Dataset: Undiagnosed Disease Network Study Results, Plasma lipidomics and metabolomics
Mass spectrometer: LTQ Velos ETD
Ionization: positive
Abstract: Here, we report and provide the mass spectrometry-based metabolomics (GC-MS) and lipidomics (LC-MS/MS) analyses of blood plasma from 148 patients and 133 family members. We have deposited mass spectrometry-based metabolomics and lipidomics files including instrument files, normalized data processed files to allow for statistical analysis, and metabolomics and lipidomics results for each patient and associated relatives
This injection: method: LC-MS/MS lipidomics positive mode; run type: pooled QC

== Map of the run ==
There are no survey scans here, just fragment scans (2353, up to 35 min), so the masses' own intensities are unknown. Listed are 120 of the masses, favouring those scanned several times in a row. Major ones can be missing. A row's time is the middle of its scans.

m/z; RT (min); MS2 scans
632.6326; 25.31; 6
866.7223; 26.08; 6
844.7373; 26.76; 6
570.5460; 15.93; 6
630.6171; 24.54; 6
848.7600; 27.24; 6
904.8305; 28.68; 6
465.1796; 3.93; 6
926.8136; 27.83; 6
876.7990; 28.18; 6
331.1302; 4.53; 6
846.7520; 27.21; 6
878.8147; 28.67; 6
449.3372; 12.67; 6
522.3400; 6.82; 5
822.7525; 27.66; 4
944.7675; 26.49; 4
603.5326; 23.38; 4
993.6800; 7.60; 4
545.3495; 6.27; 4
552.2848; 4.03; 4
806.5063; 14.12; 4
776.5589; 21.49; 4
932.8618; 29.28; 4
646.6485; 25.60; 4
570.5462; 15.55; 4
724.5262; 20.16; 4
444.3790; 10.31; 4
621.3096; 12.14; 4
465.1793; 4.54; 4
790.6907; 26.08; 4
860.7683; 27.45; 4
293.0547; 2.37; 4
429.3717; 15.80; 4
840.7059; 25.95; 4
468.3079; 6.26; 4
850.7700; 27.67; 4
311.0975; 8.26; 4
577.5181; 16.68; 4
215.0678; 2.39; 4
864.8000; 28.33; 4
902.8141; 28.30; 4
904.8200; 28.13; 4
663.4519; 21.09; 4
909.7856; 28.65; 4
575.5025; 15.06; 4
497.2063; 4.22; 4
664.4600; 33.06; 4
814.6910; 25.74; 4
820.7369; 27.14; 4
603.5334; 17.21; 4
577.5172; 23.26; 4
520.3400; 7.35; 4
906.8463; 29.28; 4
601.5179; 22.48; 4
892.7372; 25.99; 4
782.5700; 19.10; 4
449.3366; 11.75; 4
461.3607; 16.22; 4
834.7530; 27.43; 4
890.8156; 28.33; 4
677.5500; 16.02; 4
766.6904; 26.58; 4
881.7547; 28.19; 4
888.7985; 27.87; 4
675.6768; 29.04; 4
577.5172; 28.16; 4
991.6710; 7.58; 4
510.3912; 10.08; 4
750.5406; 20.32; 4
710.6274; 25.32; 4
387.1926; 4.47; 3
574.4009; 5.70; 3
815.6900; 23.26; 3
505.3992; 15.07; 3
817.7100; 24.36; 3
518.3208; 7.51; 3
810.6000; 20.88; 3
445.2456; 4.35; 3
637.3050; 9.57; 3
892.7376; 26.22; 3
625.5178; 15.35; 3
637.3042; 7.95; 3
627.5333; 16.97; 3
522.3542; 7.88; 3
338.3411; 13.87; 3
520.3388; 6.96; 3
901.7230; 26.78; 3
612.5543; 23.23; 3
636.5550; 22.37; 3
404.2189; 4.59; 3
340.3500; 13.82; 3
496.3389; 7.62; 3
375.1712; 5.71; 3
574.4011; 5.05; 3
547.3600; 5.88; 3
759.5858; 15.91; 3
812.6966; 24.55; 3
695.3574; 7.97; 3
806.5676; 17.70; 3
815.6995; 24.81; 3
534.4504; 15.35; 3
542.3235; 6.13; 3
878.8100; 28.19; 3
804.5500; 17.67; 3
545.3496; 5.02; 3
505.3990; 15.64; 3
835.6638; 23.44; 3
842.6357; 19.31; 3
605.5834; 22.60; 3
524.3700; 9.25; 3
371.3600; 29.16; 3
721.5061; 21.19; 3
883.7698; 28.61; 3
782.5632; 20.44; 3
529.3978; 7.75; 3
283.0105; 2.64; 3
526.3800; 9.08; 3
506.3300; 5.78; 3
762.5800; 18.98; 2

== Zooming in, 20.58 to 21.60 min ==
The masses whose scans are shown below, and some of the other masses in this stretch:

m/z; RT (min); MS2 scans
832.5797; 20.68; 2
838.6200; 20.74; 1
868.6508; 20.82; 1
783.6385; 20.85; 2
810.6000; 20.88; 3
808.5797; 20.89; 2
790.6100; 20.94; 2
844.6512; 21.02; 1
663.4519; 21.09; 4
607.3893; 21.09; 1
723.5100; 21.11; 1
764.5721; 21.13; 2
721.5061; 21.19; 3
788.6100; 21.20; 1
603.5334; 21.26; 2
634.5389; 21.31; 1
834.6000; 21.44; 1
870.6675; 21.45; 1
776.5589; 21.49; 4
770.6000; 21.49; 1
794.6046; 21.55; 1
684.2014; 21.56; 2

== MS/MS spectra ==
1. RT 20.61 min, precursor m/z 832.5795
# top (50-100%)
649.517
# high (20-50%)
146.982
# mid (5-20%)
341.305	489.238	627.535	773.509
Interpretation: A weak lead: PC 38:4, C46H84NO8P, [M+Na]+. Confidence 0.50.
Fragment ions:
- 146.982: C2H5NaO4P+
- 341.305: C21H41O3+
- 489.238: C25H39NaO6P+
- 627.535: C41H71O4+
- 773.509: C43H75NaO8P+ (C3H9N lost)

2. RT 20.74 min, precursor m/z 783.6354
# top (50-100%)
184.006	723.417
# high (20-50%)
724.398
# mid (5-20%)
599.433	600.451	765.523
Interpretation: Best ion formula, uncertain: C45H88N2O6P+. Much of the strong signal is not assigned to this ion.

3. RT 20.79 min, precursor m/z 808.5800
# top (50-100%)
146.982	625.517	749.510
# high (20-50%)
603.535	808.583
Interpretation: Best ion formula, uncertain: C44H84NNaO8P+. Confidence 0.64. Class: Glycerophospholipids.
Fragment ions:
- 146.982: C2H5NaO4P+
- 603.535: C39H71O4+
- 749.510: C41H75NaO8P+ (C3H9N lost)
- 808.583: C44H84NNaO8P+ (precursor)

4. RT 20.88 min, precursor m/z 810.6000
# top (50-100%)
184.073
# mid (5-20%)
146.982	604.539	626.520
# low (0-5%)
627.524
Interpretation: Likely formula C46H84NO8P ([M+H]+, ion C46H85NO8P+). Confidence 0.99. Class: Glycerophospholipids.
Fragment ions:
- 184.073: C5H15NO4P+

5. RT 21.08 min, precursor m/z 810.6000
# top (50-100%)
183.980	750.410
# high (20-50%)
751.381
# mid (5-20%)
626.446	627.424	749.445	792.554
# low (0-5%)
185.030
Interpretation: Best ion formula, uncertain: C46H85NO8P+. Much of the strong signal is not assigned to this ion.

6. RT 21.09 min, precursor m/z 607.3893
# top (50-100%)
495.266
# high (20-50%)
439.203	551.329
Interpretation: Likely formula C38H55O4P ([M+H]+, ion C38H56O4P+). Confidence 0.88.
Fragment ions:
- 439.203: C26H32O4P+
- 495.266: C30H40O4P+
- 551.329: C34H48O4P+ (C4H8 lost)
Candidates for C38H55O4P [M+H]+, with the chance of each:
- CC(C)(C)c1ccc(OP(=O)(Oc2ccc(C(C)(C)C)cc2C(C)(C)C)Oc2ccc(C(C)(C)C)cc2C(C)(C)C)cc1 (in silico), p=16%
- (2-tert-butylphenyl) bis(2,4-ditert-butylphenyl) phosphate, CC(C)(C)c1ccc(OP(=O)(Oc2ccccc2C(C)(C)C)Oc2ccc(C(C)(C)C)cc2C(C)(C)C)c(C(C)(C)C)c1, p=4%
- none of these, p=80%

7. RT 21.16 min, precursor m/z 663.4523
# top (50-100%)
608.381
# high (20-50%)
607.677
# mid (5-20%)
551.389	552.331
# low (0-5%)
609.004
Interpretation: Ion formula C42H64O4P+; adduct and structure open. This scan alone may not settle the call. Much of the strong signal is not assigned to this ion.

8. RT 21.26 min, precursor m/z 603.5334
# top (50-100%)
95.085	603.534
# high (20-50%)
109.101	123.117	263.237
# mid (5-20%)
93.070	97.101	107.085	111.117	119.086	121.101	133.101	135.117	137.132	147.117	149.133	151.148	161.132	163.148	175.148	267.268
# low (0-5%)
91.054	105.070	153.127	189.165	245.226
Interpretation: Likely formula C39H72O5 ([M+H-H2O]+, ion C39H71O4+). Confidence 0.92.
Fragment ions:
- 91.054: C7H7+
- 93.070: C7H9+
- 95.085: C7H11+
- 97.101: C7H13+
- 105.070: C8H9+
- 107.085: C8H11+
- 109.101: C8H13+
- 111.117: C8H15+
- 119.086: C9H11+
- 121.101: C9H13+
- 123.117: C9H15+
- 133.101: C10H13+
- 135.117: C10H15+
- 137.132: C10H17+
- 147.117: C11H15+
- 149.133: C11H17+
- 151.148: C11H19+
- 153.127: C10H17O+
- 161.132: C12H17+
- 163.148: C12H19+
- 175.148: C13H19+
- 245.226: C18H29+
- 263.237: C18H31O+
- 267.268: C18H35O+
- 603.534: C39H71O4+ (precursor)

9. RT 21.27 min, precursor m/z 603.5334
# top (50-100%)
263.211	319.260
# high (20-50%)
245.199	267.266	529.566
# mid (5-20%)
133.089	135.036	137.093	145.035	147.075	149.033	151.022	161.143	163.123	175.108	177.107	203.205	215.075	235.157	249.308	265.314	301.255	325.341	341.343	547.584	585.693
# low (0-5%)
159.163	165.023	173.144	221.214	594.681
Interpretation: Best ion formula, uncertain: C39H71O4+. Much of the strong signal is not assigned to this ion.

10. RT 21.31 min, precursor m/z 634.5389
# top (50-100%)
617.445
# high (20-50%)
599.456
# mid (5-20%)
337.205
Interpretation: Best ion formula, uncertain: C39H72NO5+. This scan alone may not settle the call. Much of the strong signal is not assigned to this ion.

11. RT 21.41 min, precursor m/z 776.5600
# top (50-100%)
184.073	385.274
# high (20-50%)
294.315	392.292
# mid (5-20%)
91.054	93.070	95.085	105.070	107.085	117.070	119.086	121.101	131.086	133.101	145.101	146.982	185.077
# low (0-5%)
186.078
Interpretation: Ion formula C45H79NO7P+; adduct and structure open. Confidence 1.00. Class: Glycerophospholipids.
Fragment ions:
- 91.054: C7H7+
- 93.070: C7H9+
- 95.085: C7H11+
- 105.070: C8H9+
- 107.085: C8H11+
- 117.070: C9H9+
- 119.086: C9H11+
- 121.101: C9H13+
- 131.086: C10H11+
- 133.101: C10H13+
- 145.101: C11H13+
- 184.073: C5H15NO4P+
- 294.315: C20H40N+
- 385.274: C25H37O3+
- 392.292: C20H43NO4P+

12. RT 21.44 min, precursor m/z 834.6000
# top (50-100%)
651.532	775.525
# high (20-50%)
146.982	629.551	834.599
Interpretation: Best ion formula, uncertain: C46H86NNaO8P+. Confidence 0.59. Class: Glycerophospholipids.
Fragment ions:
- 146.982: C2H5NaO4P+
- 629.551: C41H73O4+
- 775.525: C43H77NaO8P+ (C3H9N lost)
- 834.599: C46H86NNaO8P+ (precursor)

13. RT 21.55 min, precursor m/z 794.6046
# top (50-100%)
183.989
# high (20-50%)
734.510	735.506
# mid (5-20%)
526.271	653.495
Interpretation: Best ion formula, uncertain: C46H85NO7P+. This scan alone may not settle the call.

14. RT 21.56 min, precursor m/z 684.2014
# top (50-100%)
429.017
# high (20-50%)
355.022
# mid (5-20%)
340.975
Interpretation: Likely siloxane background ion. This scan alone may not settle the call. Confidence 0.93.

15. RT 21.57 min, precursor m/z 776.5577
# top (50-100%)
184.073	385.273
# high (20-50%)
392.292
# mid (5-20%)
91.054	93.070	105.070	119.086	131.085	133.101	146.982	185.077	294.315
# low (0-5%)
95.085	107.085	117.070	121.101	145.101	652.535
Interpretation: Ion formula C45H79NO7P+; adduct and structure open. Confidence 1.00. Class: Glycerophospholipids.
Fragment ions:
- 91.054: C7H7+
- 93.070: C7H9+
- 95.085: C7H11+
- 105.070: C8H9+
- 107.085: C8H11+
- 117.070: C9H9+
- 119.086: C9H11+
- 121.101: C9H13+
- 131.085: C10H11+
- 133.101: C10H13+
- 145.101: C11H13+
- 184.073: C5H15NO4P+
- 294.315: C20H40N+
- 385.273: C25H37O3+
- 392.292: C20H43NO4P+

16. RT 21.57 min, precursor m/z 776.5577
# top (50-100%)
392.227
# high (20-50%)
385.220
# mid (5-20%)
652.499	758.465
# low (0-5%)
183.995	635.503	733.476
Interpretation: Ion formula C45H79NO7P+; adduct and structure open. Confidence 0.98. Class: Glycerophospholipids. This scan alone may not settle the call.

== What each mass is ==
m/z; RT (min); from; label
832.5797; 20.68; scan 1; tentatively PC 38:4, C46H84NO8P [M+Na]+
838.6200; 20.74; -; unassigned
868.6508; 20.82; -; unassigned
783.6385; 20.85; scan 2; tentatively C45H88N2O6P+ (the spectrum may be mixed)
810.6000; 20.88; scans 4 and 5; probably C46H84NO8P [M+H]+
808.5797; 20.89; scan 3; tentatively C44H84NNaO8P+
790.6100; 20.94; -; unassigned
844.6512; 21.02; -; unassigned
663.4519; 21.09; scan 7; probably C42H64O4P+ (the spectrum may be mixed)
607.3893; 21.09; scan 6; probably C38H55O4P [M+H]+
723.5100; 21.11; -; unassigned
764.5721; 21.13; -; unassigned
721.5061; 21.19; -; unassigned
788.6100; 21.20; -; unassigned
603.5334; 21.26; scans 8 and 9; probably C39H72O5 [M+H-H2O]+
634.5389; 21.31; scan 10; tentatively C39H72NO5+ (the spectrum may be mixed)
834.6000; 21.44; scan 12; tentatively C46H86NNaO8P+
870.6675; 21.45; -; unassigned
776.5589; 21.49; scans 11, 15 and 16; C45H79NO7P+
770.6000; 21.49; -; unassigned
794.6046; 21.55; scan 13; tentatively C46H85NO7P+
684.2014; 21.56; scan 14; probably a siloxane background ion